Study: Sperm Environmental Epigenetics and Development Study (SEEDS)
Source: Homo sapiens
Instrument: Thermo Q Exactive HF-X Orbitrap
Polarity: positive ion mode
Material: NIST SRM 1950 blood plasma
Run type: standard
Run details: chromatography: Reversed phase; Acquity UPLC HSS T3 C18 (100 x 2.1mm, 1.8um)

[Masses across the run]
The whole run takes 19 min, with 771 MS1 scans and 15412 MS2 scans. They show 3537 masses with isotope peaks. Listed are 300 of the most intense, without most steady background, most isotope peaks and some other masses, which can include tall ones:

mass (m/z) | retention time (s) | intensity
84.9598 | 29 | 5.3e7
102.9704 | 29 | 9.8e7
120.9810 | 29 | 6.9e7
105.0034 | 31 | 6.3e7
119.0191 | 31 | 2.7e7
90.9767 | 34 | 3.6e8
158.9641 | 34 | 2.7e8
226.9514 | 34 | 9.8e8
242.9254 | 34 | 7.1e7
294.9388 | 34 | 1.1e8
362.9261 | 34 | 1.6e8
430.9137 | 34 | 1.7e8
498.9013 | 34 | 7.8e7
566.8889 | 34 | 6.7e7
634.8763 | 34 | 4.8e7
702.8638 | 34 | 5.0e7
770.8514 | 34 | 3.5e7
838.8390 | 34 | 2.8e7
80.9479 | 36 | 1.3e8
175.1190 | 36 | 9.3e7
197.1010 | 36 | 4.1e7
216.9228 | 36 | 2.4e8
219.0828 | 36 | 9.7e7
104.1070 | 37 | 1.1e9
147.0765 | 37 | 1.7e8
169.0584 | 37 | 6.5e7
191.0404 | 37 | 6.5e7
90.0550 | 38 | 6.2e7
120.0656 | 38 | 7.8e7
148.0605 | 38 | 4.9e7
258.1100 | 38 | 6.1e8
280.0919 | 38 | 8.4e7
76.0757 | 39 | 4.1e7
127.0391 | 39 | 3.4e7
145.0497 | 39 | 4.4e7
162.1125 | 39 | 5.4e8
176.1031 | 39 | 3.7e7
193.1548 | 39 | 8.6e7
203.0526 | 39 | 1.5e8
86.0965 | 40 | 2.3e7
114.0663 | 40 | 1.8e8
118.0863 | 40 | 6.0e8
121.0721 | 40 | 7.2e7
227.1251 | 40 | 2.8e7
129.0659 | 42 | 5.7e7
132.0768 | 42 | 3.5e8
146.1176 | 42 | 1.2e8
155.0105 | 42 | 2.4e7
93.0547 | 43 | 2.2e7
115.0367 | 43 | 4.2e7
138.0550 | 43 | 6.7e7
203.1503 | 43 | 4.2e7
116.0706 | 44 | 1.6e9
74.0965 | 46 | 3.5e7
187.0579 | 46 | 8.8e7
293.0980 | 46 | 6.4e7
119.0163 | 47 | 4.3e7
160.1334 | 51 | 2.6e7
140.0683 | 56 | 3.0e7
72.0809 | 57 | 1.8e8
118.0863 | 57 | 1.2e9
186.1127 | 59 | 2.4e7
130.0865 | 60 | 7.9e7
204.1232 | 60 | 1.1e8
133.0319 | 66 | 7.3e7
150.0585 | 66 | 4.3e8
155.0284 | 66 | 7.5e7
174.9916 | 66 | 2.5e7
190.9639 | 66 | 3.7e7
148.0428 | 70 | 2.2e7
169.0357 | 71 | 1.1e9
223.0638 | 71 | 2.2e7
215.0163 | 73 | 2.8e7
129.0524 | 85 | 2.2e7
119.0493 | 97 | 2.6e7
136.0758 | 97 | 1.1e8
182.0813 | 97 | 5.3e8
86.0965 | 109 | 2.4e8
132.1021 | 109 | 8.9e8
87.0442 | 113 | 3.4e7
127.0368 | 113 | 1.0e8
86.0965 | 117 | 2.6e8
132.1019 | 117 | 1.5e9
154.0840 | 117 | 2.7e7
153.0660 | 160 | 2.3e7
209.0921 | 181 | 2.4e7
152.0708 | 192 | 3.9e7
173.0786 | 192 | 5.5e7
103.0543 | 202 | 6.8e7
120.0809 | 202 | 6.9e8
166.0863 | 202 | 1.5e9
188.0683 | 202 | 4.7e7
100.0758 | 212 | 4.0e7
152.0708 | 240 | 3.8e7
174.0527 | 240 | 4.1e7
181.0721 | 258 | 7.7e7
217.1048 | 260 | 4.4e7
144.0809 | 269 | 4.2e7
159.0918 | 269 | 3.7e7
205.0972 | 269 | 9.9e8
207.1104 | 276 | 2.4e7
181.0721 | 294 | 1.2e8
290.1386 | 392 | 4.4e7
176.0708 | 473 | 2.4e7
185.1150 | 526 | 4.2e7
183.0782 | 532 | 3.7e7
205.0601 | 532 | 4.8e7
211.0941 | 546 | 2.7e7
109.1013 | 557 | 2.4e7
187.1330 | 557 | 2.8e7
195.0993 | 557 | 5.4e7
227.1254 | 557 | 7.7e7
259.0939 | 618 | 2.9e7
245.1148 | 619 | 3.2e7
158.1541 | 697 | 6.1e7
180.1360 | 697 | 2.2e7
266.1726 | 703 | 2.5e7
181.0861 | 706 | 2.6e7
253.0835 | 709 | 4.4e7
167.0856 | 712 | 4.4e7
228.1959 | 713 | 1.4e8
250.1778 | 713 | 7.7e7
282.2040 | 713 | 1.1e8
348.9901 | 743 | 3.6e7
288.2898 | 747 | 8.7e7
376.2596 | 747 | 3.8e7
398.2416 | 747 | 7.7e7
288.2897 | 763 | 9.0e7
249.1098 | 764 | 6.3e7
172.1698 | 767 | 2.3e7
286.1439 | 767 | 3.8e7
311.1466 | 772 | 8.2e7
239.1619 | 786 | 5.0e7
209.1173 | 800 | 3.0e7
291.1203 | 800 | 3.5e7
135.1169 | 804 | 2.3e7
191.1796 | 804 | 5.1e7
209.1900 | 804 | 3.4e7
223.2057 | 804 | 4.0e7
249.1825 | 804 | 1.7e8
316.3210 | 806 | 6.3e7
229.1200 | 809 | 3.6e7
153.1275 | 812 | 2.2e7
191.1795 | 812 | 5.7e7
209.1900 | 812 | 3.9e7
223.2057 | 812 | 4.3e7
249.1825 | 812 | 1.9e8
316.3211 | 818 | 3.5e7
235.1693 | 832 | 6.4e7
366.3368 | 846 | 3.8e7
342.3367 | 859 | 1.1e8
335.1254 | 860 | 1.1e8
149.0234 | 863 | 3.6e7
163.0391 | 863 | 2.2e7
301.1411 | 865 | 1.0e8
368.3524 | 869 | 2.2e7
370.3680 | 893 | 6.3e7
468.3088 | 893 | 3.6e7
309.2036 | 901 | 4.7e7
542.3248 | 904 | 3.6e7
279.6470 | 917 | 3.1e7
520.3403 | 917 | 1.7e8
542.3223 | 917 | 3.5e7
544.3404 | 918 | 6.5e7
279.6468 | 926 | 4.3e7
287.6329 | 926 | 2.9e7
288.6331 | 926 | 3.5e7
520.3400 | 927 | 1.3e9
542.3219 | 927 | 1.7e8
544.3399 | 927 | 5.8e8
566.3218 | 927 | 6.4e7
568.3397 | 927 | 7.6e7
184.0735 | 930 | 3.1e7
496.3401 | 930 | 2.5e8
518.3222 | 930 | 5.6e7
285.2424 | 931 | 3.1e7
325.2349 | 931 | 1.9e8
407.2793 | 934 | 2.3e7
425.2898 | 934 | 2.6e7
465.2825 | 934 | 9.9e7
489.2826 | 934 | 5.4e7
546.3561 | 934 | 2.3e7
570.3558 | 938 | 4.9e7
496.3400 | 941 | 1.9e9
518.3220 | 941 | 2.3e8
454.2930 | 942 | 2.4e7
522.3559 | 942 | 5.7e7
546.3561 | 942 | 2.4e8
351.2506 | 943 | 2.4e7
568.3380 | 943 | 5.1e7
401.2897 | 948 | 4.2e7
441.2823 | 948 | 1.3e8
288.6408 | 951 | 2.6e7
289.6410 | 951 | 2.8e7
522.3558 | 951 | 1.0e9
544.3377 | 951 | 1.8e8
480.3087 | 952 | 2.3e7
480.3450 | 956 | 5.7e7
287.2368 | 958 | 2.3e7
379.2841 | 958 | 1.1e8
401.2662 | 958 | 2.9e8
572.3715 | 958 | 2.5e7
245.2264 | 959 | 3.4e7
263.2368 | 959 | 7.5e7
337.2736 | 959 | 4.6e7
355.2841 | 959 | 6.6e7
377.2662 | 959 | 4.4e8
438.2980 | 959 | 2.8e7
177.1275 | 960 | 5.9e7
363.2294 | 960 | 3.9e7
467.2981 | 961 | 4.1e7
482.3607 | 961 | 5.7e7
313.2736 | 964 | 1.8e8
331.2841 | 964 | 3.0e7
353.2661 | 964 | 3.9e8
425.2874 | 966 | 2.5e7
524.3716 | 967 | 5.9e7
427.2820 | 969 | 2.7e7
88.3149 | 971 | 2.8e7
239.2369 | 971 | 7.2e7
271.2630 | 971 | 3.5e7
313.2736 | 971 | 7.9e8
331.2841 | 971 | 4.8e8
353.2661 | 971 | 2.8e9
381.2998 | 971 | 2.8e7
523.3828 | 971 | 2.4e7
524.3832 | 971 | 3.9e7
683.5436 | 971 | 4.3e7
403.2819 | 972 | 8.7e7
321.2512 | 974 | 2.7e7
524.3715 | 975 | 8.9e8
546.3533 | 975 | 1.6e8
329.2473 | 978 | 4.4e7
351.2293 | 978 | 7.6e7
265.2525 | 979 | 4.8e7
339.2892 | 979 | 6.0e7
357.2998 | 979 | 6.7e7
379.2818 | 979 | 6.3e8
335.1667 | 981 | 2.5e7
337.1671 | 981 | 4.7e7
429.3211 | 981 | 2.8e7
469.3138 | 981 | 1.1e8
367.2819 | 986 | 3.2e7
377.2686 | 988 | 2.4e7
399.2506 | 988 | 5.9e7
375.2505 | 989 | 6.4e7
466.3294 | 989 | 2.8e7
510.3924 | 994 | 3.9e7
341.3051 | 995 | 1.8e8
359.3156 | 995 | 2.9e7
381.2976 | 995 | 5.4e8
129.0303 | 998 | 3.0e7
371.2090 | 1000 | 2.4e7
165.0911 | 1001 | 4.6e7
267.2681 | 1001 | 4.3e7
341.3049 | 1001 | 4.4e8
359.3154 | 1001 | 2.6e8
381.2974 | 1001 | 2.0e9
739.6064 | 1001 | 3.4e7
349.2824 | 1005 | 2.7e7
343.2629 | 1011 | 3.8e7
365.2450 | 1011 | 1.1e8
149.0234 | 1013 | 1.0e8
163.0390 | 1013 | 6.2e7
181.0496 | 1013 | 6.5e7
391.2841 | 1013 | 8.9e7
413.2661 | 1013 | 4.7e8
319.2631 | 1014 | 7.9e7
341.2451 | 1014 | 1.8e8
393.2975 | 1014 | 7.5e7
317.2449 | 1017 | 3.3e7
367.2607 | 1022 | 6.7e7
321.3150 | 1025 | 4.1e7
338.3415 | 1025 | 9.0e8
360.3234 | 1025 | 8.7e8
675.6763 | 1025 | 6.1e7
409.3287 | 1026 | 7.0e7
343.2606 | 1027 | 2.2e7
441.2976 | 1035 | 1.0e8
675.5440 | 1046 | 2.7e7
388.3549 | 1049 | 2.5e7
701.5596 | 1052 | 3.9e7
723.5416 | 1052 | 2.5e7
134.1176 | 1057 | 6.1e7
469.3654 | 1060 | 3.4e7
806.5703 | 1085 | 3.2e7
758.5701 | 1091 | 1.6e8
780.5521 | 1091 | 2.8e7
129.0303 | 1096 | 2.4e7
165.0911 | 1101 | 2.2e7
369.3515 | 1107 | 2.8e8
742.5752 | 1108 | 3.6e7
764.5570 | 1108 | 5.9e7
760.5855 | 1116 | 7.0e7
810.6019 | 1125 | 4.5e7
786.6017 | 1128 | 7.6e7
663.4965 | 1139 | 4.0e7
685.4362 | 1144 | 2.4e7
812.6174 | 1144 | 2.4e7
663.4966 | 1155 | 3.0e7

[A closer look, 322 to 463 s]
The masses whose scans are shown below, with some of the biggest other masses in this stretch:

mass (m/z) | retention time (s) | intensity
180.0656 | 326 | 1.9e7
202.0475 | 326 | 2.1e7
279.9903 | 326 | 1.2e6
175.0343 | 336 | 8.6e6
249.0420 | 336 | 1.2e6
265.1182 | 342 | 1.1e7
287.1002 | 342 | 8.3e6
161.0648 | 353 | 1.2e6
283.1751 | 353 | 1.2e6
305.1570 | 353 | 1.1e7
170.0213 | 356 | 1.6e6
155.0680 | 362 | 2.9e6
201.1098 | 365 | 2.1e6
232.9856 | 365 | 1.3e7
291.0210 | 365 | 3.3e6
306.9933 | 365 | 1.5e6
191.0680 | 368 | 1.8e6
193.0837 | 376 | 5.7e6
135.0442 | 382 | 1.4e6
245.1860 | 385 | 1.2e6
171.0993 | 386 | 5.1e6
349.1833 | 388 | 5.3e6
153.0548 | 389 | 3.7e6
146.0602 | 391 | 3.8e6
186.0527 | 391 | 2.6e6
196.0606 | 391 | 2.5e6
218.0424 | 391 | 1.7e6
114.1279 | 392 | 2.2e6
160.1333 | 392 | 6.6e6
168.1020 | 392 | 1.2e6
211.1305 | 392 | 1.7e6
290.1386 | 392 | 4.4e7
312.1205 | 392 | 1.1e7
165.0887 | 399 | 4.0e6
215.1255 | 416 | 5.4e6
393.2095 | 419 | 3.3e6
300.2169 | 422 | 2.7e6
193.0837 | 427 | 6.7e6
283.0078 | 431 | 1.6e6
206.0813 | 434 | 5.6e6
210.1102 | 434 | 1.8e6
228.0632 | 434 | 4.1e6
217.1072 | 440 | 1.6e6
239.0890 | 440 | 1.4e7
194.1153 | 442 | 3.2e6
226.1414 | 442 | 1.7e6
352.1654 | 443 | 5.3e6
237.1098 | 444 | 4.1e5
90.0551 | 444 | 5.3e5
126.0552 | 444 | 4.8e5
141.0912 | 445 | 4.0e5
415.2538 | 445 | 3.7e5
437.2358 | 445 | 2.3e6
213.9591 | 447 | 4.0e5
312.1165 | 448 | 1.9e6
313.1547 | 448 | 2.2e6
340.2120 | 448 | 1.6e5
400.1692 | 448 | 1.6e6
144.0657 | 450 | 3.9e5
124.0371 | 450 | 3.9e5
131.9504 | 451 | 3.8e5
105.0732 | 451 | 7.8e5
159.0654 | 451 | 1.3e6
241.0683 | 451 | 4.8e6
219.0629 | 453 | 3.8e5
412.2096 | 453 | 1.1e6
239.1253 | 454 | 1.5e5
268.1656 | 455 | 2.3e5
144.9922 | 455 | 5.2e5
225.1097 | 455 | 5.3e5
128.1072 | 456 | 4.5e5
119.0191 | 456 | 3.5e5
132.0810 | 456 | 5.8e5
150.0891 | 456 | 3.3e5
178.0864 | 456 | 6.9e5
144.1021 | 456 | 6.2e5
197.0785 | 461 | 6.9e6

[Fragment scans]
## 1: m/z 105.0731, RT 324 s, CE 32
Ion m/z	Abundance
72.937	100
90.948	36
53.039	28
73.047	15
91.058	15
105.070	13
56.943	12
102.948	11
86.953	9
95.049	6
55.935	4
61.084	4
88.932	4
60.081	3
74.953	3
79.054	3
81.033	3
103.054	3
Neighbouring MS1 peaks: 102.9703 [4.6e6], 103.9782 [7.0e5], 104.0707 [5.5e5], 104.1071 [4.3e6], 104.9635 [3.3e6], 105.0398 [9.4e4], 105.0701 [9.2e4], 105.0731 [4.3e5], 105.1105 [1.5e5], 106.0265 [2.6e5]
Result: No formula scored well. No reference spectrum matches. The spectrum may be mixed.

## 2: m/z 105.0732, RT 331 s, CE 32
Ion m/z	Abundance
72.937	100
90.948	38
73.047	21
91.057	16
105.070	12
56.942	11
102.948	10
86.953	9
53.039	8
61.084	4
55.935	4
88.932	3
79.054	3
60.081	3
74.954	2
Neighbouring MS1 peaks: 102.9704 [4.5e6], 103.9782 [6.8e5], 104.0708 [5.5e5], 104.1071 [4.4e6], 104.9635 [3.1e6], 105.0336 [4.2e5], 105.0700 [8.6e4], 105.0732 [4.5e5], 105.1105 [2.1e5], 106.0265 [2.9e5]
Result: No formula scored well. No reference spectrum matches. The spectrum may be mixed.

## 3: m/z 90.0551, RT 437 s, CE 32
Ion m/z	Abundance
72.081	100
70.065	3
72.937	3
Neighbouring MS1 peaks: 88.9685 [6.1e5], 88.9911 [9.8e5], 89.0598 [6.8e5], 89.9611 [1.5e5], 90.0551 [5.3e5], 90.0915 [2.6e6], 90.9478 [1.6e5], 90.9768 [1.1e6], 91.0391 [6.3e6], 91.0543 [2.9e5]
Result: Best ion formula, uncertain: C3H8NO2+. Much of the strong signal is not assigned to this ion. The spectrum may be mixed.

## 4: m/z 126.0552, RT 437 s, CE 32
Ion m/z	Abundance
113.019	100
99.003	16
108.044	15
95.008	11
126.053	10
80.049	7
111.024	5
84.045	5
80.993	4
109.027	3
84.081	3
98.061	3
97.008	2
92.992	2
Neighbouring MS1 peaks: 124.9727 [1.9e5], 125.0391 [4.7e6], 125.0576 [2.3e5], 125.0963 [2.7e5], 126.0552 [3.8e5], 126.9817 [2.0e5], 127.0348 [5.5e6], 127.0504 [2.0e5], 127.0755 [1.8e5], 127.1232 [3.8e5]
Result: Best ion formula, uncertain: C6H8NO2+. Much of the strong signal is not assigned to this ion. The spectrum may be mixed.

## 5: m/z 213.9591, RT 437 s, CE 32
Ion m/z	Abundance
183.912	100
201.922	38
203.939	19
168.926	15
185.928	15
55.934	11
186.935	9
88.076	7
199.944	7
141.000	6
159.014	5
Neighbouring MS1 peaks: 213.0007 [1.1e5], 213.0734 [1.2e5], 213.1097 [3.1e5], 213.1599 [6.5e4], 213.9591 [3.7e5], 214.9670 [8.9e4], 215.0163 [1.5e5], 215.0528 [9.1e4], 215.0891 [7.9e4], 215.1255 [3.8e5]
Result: Likely inorganic or metal-containing ion.

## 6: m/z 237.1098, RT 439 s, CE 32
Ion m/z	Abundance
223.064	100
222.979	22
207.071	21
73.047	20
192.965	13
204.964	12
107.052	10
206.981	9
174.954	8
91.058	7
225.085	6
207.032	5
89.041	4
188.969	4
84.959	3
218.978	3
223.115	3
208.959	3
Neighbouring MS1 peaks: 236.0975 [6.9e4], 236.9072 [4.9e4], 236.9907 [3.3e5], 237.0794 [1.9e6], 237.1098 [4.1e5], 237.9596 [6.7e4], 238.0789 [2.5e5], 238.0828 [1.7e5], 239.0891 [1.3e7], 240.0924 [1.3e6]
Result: Likely siloxane background ion. The spectrum may be mixed.

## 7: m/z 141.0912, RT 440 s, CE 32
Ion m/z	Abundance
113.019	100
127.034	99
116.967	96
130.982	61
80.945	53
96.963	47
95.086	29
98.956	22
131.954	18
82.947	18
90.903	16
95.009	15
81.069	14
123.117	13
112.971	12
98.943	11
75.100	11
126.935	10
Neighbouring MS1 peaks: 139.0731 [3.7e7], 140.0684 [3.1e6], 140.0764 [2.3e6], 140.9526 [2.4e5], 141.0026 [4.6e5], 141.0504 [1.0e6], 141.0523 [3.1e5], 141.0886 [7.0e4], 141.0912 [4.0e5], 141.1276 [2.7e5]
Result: The ion is C8H13O2+. Possibly formed in the source. Much of the strong signal is not assigned to this ion. The spectrum may be mixed.

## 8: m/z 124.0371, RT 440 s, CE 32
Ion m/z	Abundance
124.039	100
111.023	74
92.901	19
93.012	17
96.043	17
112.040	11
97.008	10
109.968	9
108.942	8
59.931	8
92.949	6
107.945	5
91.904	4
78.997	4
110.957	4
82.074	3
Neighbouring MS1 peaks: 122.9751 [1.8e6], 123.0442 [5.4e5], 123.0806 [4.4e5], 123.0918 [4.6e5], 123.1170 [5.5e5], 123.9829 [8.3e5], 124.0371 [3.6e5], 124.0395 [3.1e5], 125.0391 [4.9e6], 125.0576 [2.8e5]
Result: No formula scored well. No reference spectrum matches. The spectrum may be mixed.

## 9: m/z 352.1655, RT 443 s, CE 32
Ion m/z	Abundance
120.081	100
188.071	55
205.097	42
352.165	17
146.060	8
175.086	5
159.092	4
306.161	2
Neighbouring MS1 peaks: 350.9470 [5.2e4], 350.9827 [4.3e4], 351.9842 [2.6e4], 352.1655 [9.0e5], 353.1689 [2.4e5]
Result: Level 2: H-phe-trp-oh | C20H21N3O3 | [M+H]+ | NC(Cc1ccccc1)C(=O)NC(Cc1c[nH]c2ccccc12)C(=O)O.
Peaks: m/z 120.081 C8H10N+ phenylalanine immonium | m/z 146.060 C9H8NO+ | m/z 159.092 C10H11N2+ tryptophan immonium | m/z 175.086 C10H11N2O+ | m/z 188.071 C11H10NO2+ from *C(Cc1c[nH]c2ccccc12)C(=O)O | m/z 205.097 C11H13N2O2+ from *NC(Cc1c[nH]c2ccccc12)C(=O)O | m/z 306.161 C19H20N3O+ | m/z 352.165 C20H22N3O3+ (precursor)

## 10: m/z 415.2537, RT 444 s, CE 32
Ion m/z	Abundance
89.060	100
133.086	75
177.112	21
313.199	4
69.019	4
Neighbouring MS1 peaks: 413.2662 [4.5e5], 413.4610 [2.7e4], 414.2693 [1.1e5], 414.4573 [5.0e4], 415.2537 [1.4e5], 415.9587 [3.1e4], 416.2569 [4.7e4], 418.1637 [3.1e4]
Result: [M+H]+ of C18H38O10: Nonaethylene glycol, OCCOCCOCCOCCOCCOCCOCCOCCOCCO.
Possible structures for C18H38O10 [M+H]+ (probability): Nonaethylene glycol, OCCOCCOCCOCCOCCOCCOCCOCCOCCO, p=0.92 | none of these, p=0.08
Peaks: m/z 89.060 C4H9O2+ from *CCOCCO | m/z 133.086 C6H13O3+ from *CCOCCOCCO | m/z 177.112 C8H17O4+ from *CCOCCOCCOCCO

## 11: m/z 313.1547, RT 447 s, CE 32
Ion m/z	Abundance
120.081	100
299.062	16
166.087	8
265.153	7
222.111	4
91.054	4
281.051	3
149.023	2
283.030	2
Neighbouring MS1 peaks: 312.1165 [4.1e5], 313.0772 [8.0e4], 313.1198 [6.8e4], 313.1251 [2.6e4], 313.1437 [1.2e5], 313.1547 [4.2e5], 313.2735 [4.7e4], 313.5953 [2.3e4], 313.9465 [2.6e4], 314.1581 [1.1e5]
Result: Phe-Phe, NC(Cc1ccccc1)C(=O)NC(Cc1ccccc1)C(=O)O or a close isomer (C18H20N2O3, [M+H]+).
Peaks: m/z 120.081 C8H10N+ | m/z 166.087 C9H12NO2+

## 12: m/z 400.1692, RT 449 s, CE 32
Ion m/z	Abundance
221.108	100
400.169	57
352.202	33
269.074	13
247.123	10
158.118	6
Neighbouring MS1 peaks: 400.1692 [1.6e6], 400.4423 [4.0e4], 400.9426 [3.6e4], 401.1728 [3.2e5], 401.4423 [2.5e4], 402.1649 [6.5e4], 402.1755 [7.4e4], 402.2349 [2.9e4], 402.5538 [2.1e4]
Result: [M+H]+, C21H25N3O3S, [O-][S+]1c2ccccc2N=C(N2CCN(CCOCCO)CC2)c2ccccc21, Quetiapine Sulfoxide [level 2].
Peaks: m/z 158.118 C8H16NO2+ | m/z 221.108 C15H13N2+ | m/z 247.123 C17H15N2+ | m/z 269.074 C15H13N2OS+ | m/z 352.202 C21H26N3O2+ | m/z 400.169 C21H26N3O3S+ (precursor)

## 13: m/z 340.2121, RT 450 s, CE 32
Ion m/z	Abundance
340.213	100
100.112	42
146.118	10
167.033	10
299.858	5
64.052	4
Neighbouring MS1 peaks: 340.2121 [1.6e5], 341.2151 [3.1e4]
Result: The ion is C18H30NO5+.
Peaks: m/z 100.112 C6H14N+ | m/z 146.118 C7H16NO2+ | m/z 167.033 C8H7O4+ | m/z 340.213 C18H30NO5+ (precursor)

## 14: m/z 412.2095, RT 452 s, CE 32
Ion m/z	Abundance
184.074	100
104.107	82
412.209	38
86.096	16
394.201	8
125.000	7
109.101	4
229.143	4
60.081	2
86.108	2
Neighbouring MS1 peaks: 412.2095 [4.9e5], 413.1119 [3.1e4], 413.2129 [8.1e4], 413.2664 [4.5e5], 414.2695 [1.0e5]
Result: Tentatively the lipid LPC 9:1;O (C17H34NO8P, [M+H]+).
Peaks: m/z 86.096 C5H12N+ | m/z 104.107 C5H14NO+ | m/z 109.101 C8H13+ | m/z 125.000 C2H6O4P+ | m/z 184.074 C5H15NO4P+ | m/z 412.209 C17H35NO8P+ (precursor)

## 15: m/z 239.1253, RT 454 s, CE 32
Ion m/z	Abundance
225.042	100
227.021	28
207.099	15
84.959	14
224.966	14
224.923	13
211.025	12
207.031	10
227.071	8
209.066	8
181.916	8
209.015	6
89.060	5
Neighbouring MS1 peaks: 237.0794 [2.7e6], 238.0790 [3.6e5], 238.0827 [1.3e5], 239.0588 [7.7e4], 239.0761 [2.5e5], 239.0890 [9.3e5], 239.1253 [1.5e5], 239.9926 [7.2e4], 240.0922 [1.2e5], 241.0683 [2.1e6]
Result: Likely siloxane background ion. The spectrum may be mixed.

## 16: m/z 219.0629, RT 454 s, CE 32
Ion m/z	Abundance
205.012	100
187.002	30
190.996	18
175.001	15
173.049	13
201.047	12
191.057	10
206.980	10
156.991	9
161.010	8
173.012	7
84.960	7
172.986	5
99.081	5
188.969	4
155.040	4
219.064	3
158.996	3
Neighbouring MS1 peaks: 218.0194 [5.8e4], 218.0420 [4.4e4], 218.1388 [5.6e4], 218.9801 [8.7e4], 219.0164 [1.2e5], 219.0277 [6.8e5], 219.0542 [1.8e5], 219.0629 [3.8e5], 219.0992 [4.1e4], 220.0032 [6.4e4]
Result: Best ion formula, uncertain: C10H12NaO4+. This ion alone may not settle the call. Much of the strong signal is not assigned to this ion. The spectrum may be mixed.

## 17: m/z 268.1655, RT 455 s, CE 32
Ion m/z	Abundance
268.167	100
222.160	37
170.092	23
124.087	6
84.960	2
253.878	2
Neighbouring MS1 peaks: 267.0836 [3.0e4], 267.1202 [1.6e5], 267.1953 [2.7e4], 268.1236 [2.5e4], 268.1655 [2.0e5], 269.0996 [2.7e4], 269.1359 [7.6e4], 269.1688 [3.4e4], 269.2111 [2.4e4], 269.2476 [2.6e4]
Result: C13H22N3O3+; most likely C13H21N3O3 as [M+H]+. No structure assigned.
Possible structures for C13H21N3O3 [M+H]+ (probability): CCCCCC(=O)NC(Cc1cncn1C)C(=O)O (in silico), p=0.14 | none of these, p=0.86
Peaks: m/z 124.087 C6H10N3+ | m/z 170.092 C7H12N3O2+ | m/z 222.160 C12H20N3O+ | m/z 268.167 C13H22N3O3+ (precursor)

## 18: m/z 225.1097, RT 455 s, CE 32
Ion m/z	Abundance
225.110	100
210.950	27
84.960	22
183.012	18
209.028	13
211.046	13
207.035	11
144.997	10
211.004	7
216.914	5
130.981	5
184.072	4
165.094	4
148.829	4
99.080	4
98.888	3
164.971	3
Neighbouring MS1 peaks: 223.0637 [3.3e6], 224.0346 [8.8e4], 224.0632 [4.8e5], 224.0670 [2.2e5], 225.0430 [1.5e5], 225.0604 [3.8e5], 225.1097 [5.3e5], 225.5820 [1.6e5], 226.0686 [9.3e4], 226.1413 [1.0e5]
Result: The ion is C10H18NaO4+. This ion alone may not settle the call. The spectrum may be mixed.

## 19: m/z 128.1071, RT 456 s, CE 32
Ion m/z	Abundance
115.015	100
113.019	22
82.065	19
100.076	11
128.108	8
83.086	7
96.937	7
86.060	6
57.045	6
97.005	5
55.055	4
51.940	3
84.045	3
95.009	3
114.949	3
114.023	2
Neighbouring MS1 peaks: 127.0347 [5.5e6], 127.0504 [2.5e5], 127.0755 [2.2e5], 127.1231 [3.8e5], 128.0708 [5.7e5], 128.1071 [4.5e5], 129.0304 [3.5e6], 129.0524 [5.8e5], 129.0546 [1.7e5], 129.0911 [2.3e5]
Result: Best ion formula, uncertain: C7H14NO+. Much of the strong signal is not assigned to this ion. The spectrum may be mixed.

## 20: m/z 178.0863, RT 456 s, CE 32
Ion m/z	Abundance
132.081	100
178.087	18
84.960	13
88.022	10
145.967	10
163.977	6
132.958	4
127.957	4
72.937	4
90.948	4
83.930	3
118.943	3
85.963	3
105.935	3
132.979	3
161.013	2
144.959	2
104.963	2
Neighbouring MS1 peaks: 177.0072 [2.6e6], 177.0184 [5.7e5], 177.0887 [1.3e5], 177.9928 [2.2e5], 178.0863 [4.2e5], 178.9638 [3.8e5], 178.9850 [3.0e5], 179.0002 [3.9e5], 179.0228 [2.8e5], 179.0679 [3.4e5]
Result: C10H12NO2+; most likely C10H11NO2 as [M+H]+. No structure assigned. The spectrum may be mixed.
Peaks: m/z 132.081 C9H10N+ | m/z 178.087 C10H12NO2+ (precursor)

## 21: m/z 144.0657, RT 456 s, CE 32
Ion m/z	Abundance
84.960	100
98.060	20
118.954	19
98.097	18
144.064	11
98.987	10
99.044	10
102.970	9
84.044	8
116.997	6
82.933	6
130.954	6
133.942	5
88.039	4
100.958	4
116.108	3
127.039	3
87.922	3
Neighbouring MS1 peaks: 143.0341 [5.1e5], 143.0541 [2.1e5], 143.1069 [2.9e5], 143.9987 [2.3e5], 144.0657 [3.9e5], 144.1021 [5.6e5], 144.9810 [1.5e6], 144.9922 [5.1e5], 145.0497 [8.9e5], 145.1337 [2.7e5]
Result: The ion is C6H10NO3+. A better scan would help confirm this. Much of the strong signal is not assigned to this ion. The spectrum may be mixed.

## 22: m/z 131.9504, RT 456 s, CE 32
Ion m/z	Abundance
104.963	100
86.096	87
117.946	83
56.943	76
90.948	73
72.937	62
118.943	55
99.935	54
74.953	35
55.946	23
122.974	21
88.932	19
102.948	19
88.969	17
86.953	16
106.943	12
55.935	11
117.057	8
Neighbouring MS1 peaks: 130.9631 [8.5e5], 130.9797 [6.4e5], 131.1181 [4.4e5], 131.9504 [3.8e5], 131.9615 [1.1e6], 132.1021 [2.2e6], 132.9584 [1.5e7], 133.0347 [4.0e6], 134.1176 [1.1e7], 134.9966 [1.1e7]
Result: Likely inorganic or metal-containing ion. The spectrum may be mixed.

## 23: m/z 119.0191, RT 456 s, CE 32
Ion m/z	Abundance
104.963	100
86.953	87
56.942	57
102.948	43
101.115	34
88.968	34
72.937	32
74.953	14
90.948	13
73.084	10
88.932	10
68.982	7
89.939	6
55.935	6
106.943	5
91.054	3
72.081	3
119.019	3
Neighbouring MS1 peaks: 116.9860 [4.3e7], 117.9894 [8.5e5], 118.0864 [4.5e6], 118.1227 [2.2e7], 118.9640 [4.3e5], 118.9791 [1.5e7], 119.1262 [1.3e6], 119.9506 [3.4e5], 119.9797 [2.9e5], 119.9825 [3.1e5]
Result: Likely inorganic or metal-containing ion. The spectrum may be mixed.

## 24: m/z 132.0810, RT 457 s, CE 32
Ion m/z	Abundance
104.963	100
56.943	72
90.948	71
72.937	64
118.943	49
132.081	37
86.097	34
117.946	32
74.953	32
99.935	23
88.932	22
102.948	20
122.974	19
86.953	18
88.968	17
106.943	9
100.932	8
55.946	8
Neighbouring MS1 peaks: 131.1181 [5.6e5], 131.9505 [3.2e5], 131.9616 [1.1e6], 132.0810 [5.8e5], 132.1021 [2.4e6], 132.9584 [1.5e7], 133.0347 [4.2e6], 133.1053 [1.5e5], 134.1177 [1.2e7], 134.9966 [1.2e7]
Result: The ion is C9H10N+. Possibly formed in the source. Much of the strong signal is not assigned to this ion. The spectrum may be mixed.

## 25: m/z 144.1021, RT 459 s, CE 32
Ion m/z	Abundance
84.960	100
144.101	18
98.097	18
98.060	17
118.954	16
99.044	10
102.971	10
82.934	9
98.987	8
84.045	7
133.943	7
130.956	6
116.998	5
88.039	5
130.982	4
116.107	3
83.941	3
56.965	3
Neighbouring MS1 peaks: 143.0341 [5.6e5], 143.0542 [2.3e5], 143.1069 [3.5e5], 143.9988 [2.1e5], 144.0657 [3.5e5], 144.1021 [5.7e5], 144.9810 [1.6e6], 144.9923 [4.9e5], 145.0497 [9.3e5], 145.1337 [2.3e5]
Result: The ion is C7H14NO2+. Much of the strong signal is not assigned to this ion. The spectrum may be mixed.

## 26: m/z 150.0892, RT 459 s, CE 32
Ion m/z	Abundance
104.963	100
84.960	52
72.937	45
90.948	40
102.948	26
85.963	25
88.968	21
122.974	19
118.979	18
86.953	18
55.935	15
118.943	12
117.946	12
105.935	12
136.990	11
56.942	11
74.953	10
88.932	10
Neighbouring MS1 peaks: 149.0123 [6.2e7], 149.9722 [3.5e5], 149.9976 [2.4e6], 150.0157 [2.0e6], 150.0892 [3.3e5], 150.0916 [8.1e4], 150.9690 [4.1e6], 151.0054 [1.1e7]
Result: Best ion formula, uncertain: C7H13NNaO+. This ion alone may not settle the call. Much of the strong signal is not assigned to this ion. The spectrum may be mixed.

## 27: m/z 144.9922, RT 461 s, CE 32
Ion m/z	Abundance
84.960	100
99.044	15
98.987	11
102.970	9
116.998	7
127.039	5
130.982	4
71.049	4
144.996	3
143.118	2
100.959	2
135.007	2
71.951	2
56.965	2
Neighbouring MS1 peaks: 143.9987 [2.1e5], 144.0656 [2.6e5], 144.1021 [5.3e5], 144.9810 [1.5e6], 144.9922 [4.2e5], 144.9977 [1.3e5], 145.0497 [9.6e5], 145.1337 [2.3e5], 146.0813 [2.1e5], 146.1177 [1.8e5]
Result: Likely inorganic or metal-containing ion. The spectrum may be mixed.

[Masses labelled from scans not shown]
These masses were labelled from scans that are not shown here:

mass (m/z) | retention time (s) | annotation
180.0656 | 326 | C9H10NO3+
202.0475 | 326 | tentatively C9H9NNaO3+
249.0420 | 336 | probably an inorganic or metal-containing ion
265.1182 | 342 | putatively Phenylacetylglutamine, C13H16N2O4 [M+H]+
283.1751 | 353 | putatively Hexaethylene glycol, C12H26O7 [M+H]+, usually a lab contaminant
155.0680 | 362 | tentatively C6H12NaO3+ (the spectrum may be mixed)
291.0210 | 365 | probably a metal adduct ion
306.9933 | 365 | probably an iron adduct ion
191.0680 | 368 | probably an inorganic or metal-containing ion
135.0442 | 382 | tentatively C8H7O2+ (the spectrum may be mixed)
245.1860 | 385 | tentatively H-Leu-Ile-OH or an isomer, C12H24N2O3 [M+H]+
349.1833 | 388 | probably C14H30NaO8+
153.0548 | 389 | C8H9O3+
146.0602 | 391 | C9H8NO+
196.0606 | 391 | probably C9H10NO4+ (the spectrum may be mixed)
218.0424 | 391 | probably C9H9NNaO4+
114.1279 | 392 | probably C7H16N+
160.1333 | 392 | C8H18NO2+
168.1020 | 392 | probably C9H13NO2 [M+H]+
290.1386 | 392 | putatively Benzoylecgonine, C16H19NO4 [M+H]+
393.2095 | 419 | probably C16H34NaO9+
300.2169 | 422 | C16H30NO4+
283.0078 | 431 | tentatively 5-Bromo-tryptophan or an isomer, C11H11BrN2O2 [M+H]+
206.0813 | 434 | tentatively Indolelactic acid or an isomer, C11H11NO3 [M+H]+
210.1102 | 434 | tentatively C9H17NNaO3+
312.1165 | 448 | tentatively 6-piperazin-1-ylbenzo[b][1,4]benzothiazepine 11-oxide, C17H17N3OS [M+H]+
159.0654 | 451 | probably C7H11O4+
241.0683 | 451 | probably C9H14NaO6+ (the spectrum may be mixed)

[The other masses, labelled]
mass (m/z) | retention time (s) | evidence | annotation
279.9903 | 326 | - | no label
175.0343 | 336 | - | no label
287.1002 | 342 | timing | probably [M+Na]+ of the molecule that gives 265.1182 (putatively Phenylacetylglutamine)
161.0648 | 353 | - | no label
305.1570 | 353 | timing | probably [M+Na]+ of the molecule that gives 283.1751 (putatively Hexaethylene glycol), usually a lab contaminant
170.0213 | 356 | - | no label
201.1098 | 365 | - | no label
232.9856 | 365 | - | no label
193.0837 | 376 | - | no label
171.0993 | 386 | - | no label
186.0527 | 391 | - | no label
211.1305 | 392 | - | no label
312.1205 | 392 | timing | probably [M+Na]+ of the molecule that gives 290.1386 (putatively Benzoylecgonine)
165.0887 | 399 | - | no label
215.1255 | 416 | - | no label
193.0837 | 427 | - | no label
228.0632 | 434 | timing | probably [M+Na]+ of the molecule that gives 206.0813 (tentatively Indolelactic acid or an isomer)
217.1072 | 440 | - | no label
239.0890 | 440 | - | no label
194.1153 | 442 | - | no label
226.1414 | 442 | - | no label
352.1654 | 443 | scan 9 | putatively H-phe-trp-oh, C20H21N3O3 [M+H]+
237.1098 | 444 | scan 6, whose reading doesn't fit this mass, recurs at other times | no label (perhaps background, or a peak's tail)
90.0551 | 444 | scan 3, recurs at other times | tentatively C3H8NO2+ (the spectrum may be mixed) (perhaps background, or a peak's tail)
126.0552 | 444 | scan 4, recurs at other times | tentatively C6H8NO2+ (the spectrum may be mixed) (perhaps background, or a peak's tail)
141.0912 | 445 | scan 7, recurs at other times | probably C8H13O2+ (the spectrum may be mixed) (perhaps background, or a peak's tail)
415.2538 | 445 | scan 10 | Nonaethylene glycol, C18H38O10 [M+H]+, usually a lab contaminant
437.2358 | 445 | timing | probably [M+Na]+ of the molecule that gives 415.2538 (Nonaethylene glycol), usually a lab contaminant
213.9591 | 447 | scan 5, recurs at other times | probably an inorganic or metal-containing ion (perhaps background, or a peak's tail)
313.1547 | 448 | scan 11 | Phe-Phe or an isomer, C18H20N2O3 [M+H]+
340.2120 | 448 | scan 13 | C18H30NO5+
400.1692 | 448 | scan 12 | putatively Quetiapine Sulfoxide, C21H25N3O3S [M+H]+
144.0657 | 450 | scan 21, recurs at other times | probably C6H10NO3+ (the spectrum may be mixed) (perhaps background, or a peak's tail)
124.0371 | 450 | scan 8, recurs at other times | no label (perhaps background, or a peak's tail)
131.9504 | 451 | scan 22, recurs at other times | probably an inorganic or metal-containing ion (perhaps background, or a peak's tail)
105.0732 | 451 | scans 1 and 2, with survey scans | probably an isotope peak of 103.0755
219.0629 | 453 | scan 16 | tentatively C10H12NaO4+ (the spectrum may be mixed)
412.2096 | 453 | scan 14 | tentatively LPC 9:1;O, C17H34NO8P [M+H]+
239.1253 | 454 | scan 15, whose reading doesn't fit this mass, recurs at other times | no label (perhaps background, or a peak's tail)
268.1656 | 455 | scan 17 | probably C13H21N3O3 [M+H]+
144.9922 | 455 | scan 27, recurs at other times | probably an inorganic or metal-containing ion (perhaps background, or a peak's tail)
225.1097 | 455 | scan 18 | probably C10H18NaO4+ (the spectrum may be mixed)
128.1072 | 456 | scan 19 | tentatively C7H14NO+ (the spectrum may be mixed)
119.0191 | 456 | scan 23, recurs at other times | probably an inorganic or metal-containing ion (perhaps background, or a peak's tail)
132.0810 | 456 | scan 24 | probably C9H10N+ (the spectrum may be mixed)
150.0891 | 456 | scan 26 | tentatively C7H13NNaO+ (the spectrum may be mixed)
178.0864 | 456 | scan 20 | probably C10H11NO2 [M+H]+ (the spectrum may be mixed)
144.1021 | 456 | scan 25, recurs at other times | probably C7H14NO2+ (the spectrum may be mixed) (perhaps background, or a peak's tail)
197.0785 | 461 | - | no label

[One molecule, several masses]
- At 342 s, 2 masses probably come from one molecule, putatively Phenylacetylglutamine (C13H16N2O4): 265.1182 [M+H]+ and 287.1002 [M+Na]+.
- At 353 s, 2 masses probably come from one molecule, putatively Hexaethylene glycol (C12H26O7), usually a lab contaminant: 283.1751 [M+H]+ and 305.1570 [M+Na]+.
- At 392 s, 2 masses probably come from one molecule, putatively Benzoylecgonine (C16H19NO4): 290.1386 [M+H]+ and 312.1205 [M+Na]+.
- At 434 s, 2 masses probably come from one molecule, tentatively Indolelactic acid or an isomer (C11H11NO3): 206.0813 [M+H]+ and 228.0632 [M+Na]+.
- At 445 s, 2 masses probably come from one molecule, Nonaethylene glycol (C18H38O10), usually a lab contaminant: 415.2538 [M+H]+ and 437.2358 [M+Na]+.